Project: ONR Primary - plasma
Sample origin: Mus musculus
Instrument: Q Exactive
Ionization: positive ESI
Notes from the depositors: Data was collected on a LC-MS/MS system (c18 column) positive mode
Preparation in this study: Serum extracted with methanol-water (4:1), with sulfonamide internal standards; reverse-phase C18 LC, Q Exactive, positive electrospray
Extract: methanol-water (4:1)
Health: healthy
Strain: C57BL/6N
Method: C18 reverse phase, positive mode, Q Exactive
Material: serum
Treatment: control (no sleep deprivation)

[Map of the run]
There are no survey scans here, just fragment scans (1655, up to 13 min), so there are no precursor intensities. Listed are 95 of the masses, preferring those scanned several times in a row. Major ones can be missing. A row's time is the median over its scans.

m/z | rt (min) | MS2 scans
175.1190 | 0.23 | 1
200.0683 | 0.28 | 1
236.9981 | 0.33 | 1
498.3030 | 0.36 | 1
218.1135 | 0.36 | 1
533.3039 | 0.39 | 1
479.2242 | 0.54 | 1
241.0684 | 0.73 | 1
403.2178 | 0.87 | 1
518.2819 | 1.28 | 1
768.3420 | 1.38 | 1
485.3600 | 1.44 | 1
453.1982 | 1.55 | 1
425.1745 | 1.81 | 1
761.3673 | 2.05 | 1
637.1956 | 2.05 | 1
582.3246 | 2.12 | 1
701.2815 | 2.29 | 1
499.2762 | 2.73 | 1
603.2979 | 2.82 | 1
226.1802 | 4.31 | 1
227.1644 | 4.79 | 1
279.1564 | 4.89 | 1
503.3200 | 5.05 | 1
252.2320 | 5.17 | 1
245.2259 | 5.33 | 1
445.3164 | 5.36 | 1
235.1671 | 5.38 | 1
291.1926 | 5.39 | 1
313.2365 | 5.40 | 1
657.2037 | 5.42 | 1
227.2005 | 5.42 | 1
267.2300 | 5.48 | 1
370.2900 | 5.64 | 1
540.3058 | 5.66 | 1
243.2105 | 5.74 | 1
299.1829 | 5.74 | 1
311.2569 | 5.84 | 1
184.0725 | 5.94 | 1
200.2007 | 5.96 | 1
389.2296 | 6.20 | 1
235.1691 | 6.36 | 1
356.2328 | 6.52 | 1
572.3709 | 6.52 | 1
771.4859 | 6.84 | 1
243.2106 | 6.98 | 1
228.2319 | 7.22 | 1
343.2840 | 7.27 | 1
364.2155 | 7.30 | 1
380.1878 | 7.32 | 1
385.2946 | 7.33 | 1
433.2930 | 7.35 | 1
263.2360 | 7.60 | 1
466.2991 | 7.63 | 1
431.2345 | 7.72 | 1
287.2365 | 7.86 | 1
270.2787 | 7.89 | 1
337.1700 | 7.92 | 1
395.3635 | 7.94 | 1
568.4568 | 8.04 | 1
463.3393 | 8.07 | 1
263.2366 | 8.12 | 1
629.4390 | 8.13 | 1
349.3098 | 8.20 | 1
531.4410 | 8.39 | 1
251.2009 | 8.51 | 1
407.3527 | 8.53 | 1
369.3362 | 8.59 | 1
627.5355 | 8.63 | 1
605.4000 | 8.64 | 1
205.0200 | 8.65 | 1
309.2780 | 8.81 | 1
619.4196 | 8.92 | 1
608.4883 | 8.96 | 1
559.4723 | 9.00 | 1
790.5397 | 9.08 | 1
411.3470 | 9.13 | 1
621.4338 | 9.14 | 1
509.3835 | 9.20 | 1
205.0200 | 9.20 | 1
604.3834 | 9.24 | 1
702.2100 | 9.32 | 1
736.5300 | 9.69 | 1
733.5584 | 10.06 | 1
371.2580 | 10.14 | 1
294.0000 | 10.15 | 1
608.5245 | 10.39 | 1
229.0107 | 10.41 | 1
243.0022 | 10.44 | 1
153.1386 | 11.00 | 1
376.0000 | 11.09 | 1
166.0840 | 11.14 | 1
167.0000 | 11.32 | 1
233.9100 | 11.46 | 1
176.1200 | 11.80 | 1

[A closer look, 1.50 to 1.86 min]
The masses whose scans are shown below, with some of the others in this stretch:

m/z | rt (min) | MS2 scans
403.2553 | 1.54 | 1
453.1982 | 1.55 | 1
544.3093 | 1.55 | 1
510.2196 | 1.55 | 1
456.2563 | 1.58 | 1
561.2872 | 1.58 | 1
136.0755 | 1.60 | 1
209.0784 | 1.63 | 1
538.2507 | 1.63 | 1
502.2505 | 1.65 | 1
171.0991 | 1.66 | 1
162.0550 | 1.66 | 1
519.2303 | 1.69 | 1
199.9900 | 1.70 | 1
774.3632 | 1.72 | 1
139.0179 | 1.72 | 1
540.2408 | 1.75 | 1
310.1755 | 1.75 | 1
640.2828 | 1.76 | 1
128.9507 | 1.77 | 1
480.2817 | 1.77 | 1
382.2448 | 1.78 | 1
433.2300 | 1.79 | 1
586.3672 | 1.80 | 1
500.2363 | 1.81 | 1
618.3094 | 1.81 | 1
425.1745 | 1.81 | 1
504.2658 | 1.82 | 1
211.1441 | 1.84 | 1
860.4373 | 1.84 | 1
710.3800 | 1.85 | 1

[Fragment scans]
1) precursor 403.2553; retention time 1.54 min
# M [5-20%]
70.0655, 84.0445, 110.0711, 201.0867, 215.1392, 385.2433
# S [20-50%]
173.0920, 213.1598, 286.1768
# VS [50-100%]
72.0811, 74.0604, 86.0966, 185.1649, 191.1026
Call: Ion C18H35N4O6+, likely [M+H]+ of C18H34N4O6; structure open. Confidence 0.97. Class: Polypeptides.
Annotated peaks: 70.0655 = C4H8N+; 72.0811 = C4H10N+; 74.0604 = C3H8NO+; 84.0445 = C4H6NO+; 86.0966 = C5H12N+; 110.0711 = C5H8N3+; 173.0920 = C7H13N2O3+; 185.1649 = C10H21N2O+; 191.1026 = C7H15N2O4+; 201.0867 = C8H13N2O4+; 213.1598 = C11H21N2O2+; 215.1392 = C10H19N2O3+; 286.1768 = C13H24N3O4+; 385.2433 = C18H33N4O5+

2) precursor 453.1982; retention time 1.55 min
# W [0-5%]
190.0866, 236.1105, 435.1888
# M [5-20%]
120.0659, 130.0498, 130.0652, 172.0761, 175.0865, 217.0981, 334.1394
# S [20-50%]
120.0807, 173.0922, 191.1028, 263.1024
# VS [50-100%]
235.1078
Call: Ion C20H29N4O8+, likely [M+H]+ of C20H28N4O8; structure open. Confidence 1.00. Class: Polypeptides.
Annotated peaks: 120.0659 = C4H10NO3+; 120.0807 = C8H10N+; 130.0498 = C5H8NO3+; 130.0652 = C9H8N+; 172.0761 = C11H10NO+; 173.0922 = C7H13N2O3+; 175.0865 = C10H11N2O+; 190.0866 = C11H12NO2+; 191.1028 = C7H15N2O4+; 217.0981 = C12H13N2O2+; 235.1078 = C12H15N2O3+; 263.1024 = C13H15N2O4+; 334.1394 = C16H20N3O5+; 435.1888 = C20H27N4O7+
Structure candidates for C20H28N4O8 [M+H]+, most likely first: CC(NC(=O)C(Cc1ccccc1)NC(=O)C(N)CC(=O)O)C(=O)NC(C(=O)O)C(C)O (in silico): 0.20; none of these: 0.80

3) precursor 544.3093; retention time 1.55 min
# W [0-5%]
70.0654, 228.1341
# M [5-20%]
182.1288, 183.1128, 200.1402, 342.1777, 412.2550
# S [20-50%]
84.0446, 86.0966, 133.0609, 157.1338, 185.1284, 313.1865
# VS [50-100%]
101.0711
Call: Fragments with one fitting formula: 157.1338 C8H17N2O+, 101.0711 C4H9N2O+, 86.0966 C5H12N+, 84.0446 C4H6NO+.

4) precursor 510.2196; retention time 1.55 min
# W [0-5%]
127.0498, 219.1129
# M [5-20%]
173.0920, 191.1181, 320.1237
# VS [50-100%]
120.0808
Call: Fragments with one fitting formula: 173.0920 C7H13N2O3+, 120.0808 C8H10N+. Ranked ion formulas (unconfirmed): C22H32N5O9+, score 0.08.

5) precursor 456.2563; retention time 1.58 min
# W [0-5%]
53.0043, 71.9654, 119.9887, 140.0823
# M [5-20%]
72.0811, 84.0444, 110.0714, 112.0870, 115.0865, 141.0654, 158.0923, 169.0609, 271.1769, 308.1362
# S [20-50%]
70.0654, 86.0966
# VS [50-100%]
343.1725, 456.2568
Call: Fragments with one fitting formula: 169.0609 C7H9N2O3+, 158.0923 C6H12N3O2+, 141.0654 C6H9N2O2+, 115.0865 C5H11N2O+, 112.0870 C5H10N3+, 110.0714 C5H8N3+, 86.0966 C5H12N+, 84.0444 C4H6NO+, 72.0811 C4H10N+, 70.0654 C4H8N+.

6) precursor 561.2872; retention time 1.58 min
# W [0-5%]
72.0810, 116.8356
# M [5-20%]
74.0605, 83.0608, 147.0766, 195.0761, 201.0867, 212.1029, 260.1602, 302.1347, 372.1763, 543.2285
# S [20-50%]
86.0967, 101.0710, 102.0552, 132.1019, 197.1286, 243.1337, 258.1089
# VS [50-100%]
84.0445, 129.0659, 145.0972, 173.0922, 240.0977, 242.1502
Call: Ion formula probably C23H41N6O10+. Confidence 0.54.
Annotated peaks: 72.0810 = C4H10N+; 74.0605 = C3H8NO+; 83.0608 = C4H7N2+; 84.0445 = C4H6NO+; 86.0967 = C5H12N+; 101.0710 = C4H9N2O+; 102.0552 = C4H8NO2+; 129.0659 = C5H9N2O2+; 132.1019 = C6H14NO2+; 145.0972 = C6H13N2O2+; 147.0766 = C5H11N2O3+; 173.0922 = C7H13N2O3+; 195.0761 = C9H11N2O3+; 197.1286 = C10H17N2O2+; 201.0867 = C8H13N2O4+; 212.1029 = C9H14N3O3+; 240.0977 = C10H14N3O4+; 242.1502 = C11H20N3O3+; 243.1337 = C11H19N2O4+; 258.1089 = C10H16N3O5+; 260.1602 = C11H22N3O4+; 302.1347 = C12H20N3O6+; 372.1763 = C16H26N3O7+

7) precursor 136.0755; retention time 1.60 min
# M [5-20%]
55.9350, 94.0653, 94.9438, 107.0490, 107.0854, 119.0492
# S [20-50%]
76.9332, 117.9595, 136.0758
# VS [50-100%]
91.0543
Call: The ion is C8H10NO+. Confidence 1.00.
Annotated peaks: 91.0543 = C7H7+; 94.0653 = C6H8N+; 107.0490 = C7H7O+; 119.0492 = C8H7O+; 136.0758 = C8H10NO+ precursor

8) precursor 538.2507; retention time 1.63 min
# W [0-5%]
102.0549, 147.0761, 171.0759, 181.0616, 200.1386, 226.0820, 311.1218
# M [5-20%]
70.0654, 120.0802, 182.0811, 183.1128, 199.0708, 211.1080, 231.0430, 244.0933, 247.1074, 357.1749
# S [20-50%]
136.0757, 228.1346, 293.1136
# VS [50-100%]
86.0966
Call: Fragments with one fitting formula: 136.0757 C8H10NO+, 120.0802 C8H10N+, 86.0966 C5H12N+, 70.0654 C4H8N+.

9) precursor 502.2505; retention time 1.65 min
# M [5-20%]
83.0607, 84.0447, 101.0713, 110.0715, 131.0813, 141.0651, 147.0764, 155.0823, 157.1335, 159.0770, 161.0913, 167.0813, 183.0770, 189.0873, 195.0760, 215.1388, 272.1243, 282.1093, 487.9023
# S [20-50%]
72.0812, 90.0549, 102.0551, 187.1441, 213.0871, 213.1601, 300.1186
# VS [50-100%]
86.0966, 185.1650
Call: Fragments with one fitting formula: 159.0770 C6H11N2O3+, 157.1335 C8H17N2O+, 147.0764 C5H11N2O3+, 131.0813 C5H11N2O2+, 110.0715 C5H8N3+, 102.0551 C4H8NO2+, 101.0713 C4H9N2O+, 90.0549 C3H8NO2+, 86.0966 C5H12N+, 84.0447 C4H6NO+, 83.0607 C4H7N2+, 72.0812 C4H10N+. Ranked ion formulas (unconfirmed): C21H36N5O9+, score 0.15.

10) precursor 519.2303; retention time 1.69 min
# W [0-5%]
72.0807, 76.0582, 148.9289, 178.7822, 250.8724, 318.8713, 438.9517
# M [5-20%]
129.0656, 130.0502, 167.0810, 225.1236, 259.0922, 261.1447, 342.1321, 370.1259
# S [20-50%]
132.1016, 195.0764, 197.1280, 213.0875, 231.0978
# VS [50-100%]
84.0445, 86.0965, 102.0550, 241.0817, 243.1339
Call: Ion C21H35N4O11+, likely [M+H]+ of C21H34N4O11; structure open. Confidence 0.98.
Annotated peaks: 72.0807 = C4H10N+; 84.0445 = C4H6NO+; 86.0965 = C5H12N+; 102.0550 = C4H8NO2+; 129.0656 = C5H9N2O2+; 130.0502 = C5H8NO3+; 132.1016 = C6H14NO2+; 167.0810 = C8H11N2O2+; 195.0764 = C9H11N2O3+; 197.1280 = C10H17N2O2+; 213.0875 = C9H13N2O4+; 225.1236 = C11H17N2O3+; 231.0978 = C9H15N2O5+; 241.0817 = C10H13N2O5+; 243.1339 = C11H19N2O4+; 259.0922 = C10H15N2O6+; 261.1447 = C11H21N2O5+
Structure candidates for C21H34N4O11 [M+H]+, most likely first: CC(C)CC(NC(=O)C(CCC(=O)O)NC(=O)C(CCC(=O)O)NC(=O)C(N)CCC(=O)O)C(=O)O (in silico): 0.09; CCC(C)C(NC(=O)C(CCC(=O)O)NC(=O)C(CCC(=O)O)NC(=O)C(N)CCC(=O)O)C(=O)O (in silico): 0.06; none of these: 0.85

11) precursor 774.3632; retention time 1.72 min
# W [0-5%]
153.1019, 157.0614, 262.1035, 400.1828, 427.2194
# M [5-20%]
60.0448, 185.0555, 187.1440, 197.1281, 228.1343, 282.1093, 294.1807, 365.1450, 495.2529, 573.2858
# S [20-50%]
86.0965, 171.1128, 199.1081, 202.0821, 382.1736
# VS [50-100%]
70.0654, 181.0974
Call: Fragments with one fitting formula: 171.1128 C8H15N2O2+, 86.0965 C5H12N+, 70.0654 C4H8N+, 60.0448 C2H6NO+.

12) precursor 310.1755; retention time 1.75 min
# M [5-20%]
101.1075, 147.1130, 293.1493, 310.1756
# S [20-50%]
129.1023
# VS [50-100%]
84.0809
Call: [M+H]+ of C15H23N3O4; a weak lead is H-Lys-Tyr-OH, NCCCCC(N)C(=O)NC(Cc1ccc(O)cc1)C(=O)O or something close to it. Confidence 0.58. Class: Carboxylic acids and derivatives.
Annotated peaks: 84.0809 = C5H10N+; 101.1075 = C5H13N2+; 129.1023 = C6H13N2O+; 147.1130 = C6H15N2O2+; 293.1493 = C15H21N2O4+; 310.1756 = C15H24N3O4+ precursor

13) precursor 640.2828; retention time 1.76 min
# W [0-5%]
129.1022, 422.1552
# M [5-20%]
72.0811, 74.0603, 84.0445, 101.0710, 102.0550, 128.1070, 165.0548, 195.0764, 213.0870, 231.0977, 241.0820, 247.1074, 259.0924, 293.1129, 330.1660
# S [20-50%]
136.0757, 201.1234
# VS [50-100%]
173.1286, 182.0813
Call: [M+H]+ of C28H41N5O12; a weak lead is CCC(C)C(NC(=O)C(N)CC(=O)O)C(=O)NC(Cc1ccc(O)cc1)C(=O)NC(CCC(=O)O)C(=O)NC(C(=O)O)C(C)O or something close to it. Confidence 0.50.
Annotated peaks: 72.0811 = C4H10N+; 74.0603 = C3H8NO+; 84.0445 = C4H6NO+; 101.0710 = C4H9N2O+; 102.0550 = C4H8NO2+; 128.1070 = C7H14NO+; 129.1022 = C6H13N2O+; 136.0757 = C8H10NO+; 165.0548 = C9H9O3+; 173.1286 = C8H17N2O2+; 182.0813 = C9H12NO3+; 195.0764 = C9H11N2O3+; 201.1234 = C9H17N2O3+; 213.0870 = C9H13N2O4+; 231.0977 = C9H15N2O5+; 241.0820 = C10H13N2O5+; 247.1074 = C13H15N2O3+; 259.0924 = C10H15N2O6+; 293.1129 = C14H17N2O5+; 330.1660 = C14H24N3O6+; 422.1552 = C19H24N3O8+

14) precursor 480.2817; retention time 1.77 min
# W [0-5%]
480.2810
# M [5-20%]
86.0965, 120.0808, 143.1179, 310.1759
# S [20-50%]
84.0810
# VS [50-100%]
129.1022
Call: Fragments with one fitting formula: 143.1179 C7H15N2O+, 129.1022 C6H13N2O+, 120.0808 C8H10N+, 86.0965 C5H12N+, 84.0810 C5H10N+. Ranked ion formulas (unconfirmed): C23H38N5O6+, score 0.23.

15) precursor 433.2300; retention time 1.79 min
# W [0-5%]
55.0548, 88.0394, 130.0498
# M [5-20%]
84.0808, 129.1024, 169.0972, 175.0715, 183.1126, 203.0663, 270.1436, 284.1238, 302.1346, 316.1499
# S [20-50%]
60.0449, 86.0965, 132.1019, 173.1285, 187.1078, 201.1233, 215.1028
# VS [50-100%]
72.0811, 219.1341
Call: Ion C18H33N4O8+, likely [M+H]+ of C18H32N4O8; structure open. Confidence 1.00. Class: Polypeptides.
Annotated peaks: 55.0548 = C4H7+; 60.0449 = C2H6NO+; 72.0811 = C4H10N+; 84.0808 = C5H10N+; 86.0965 = C5H12N+; 88.0394 = C3H6NO2+; 129.1024 = C6H13N2O+; 130.0498 = C5H8NO3+; 132.1019 = C6H14NO2+; 169.0972 = C8H13N2O2+; 173.1285 = C8H17N2O2+; 175.0715 = C6H11N2O4+; 183.1126 = C9H15N2O2+; 187.1078 = C8H15N2O3+; 201.1233 = C9H17N2O3+; 203.0663 = C7H11N2O5+; 215.1028 = C9H15N2O4+; 219.1341 = C9H19N2O4+; 284.1238 = C12H18N3O5+; 302.1346 = C12H20N3O6+; 316.1499 = C13H22N3O6+
Structure candidates for C18H32N4O8 [M+H]+, most likely first: CC(C)CC(NC(=O)C(CO)NC(=O)C(CC(=O)O)NC(=O)C(N)C(C)C)C(=O)O (in silico): 0.08; CCC(C)C(NC(=O)C(CO)NC(=O)C(CC(=O)O)NC(=O)C(N)C(C)C)C(=O)O (in silico): 0.04; none of these: 0.88

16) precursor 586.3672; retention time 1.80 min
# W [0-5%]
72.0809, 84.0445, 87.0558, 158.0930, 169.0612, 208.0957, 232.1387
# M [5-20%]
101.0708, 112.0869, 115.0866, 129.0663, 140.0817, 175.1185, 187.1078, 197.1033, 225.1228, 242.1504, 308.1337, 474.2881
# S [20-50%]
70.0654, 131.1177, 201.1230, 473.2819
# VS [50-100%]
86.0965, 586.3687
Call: Fragments with one fitting formula: 140.0817 C6H10N3O+, 131.1177 C6H15N2O+, 129.0663 C5H9N2O2+, 115.0866 C5H11N2O+, 112.0869 C5H10N3+, 101.0708 C4H9N2O+, 86.0965 C5H12N+, 70.0654 C4H8N+.

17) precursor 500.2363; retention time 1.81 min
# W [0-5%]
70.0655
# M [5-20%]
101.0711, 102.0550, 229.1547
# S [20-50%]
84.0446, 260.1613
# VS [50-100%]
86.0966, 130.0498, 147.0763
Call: Fragments with one fitting formula: 147.0763 C5H11N2O3+, 130.0498 C5H8NO3+, 102.0550 C4H8NO2+, 101.0711 C4H9N2O+, 86.0966 C5H12N+, 84.0446 C4H6NO+. Ranked ion formulas (unconfirmed): C24H35N3NaO7+, score 0.09.

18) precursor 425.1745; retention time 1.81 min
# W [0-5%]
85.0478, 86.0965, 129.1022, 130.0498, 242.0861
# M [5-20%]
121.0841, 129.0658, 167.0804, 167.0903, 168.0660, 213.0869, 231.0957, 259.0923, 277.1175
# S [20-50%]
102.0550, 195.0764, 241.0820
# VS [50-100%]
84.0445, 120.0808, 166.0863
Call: Fragments with one fitting formula: 168.0660 C8H10NO3+, 129.0658 C5H9N2O2+, 120.0808 C8H10N+, 102.0550 C4H8NO2+, 84.0445 C4H6NO+. Ranked ion formulas (unconfirmed): C19H26N6NaO2S+, score 0.20.

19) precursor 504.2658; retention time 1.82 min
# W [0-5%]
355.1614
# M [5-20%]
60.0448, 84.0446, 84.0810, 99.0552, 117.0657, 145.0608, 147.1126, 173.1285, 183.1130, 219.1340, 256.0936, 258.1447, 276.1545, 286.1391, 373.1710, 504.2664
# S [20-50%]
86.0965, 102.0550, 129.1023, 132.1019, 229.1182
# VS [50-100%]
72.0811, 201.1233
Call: Ion C21H38N5O9+, likely [M+H]+ of C21H37N5O9; structure open. Confidence 1.00.
Annotated peaks: 60.0448 = C2H6NO+; 72.0811 = C4H10N+; 84.0446 = C4H6NO+; 84.0810 = C5H10N+; 86.0965 = C5H12N+; 99.0552 = C4H7N2O+; 102.0550 = C4H8NO2+; 117.0657 = C4H9N2O2+; 129.1023 = C6H13N2O+; 132.1019 = C6H14NO2+; 145.0608 = C5H9N2O3+; 147.1126 = C6H15N2O2+; 173.1285 = C8H17N2O2+; 183.1130 = C9H15N2O2+; 201.1233 = C9H17N2O3+; 219.1340 = C9H19N2O4+; 229.1182 = C10H17N2O4+; 256.0936 = C10H14N3O5+; 258.1447 = C11H20N3O4+; 276.1545 = C11H22N3O5+; 286.1391 = C12H20N3O5+; 355.1614 = C15H23N4O6+; 373.1710 = C15H25N4O7+; 504.2664 = C21H38N5O9+ precursor
Structure candidates for C21H37N5O9 [M+H]+, most likely first: CC(C)CC(NC(=O)C(CO)NC(=O)CNC(=O)C(CCC(=O)O)NC(=O)C(N)C(C)C)C(=O)O (in silico): 0.19; none of these: 0.81

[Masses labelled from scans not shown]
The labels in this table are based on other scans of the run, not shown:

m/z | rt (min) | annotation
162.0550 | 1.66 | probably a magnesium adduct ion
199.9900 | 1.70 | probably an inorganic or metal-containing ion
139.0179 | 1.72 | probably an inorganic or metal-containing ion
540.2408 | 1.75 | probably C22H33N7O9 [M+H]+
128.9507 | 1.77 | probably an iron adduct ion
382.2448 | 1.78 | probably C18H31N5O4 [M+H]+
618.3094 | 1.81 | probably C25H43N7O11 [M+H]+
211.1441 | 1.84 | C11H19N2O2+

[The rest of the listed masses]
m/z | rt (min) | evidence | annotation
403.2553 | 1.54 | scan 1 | probably C18H34N4O6 [M+H]+
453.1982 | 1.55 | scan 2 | probably C20H28N4O8 [M+H]+
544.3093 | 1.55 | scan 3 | unassigned
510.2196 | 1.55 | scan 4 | unassigned
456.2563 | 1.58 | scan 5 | unassigned
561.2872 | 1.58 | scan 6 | tentatively C23H41N6O10+
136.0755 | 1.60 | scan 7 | C8H10NO+
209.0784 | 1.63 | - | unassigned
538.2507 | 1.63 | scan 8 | unassigned
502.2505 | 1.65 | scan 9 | unassigned
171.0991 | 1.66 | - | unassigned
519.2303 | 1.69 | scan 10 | probably C21H34N4O11 [M+H]+
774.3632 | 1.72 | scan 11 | unassigned
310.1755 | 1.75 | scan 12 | tentatively H-Lys-Tyr-OH or an isomer, C15H23N3O4 [M+H]+
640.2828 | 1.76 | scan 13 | tentatively CCC(C)C(NC(=O)C(N)CC(=O)O)C(=O)NC(Cc1ccc(O)cc1)C(=O)NC(CCC(=O)O)C(=O)NC(C(=O)O)C(C)O or an isomer, C28H41N5O12 [M+H]+
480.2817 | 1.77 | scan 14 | unassigned
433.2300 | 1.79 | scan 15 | probably C18H32N4O8 [M+H]+
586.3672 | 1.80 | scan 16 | unassigned
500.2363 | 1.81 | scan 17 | unassigned
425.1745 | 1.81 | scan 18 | unassigned
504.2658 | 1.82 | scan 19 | probably C21H37N5O9 [M+H]+
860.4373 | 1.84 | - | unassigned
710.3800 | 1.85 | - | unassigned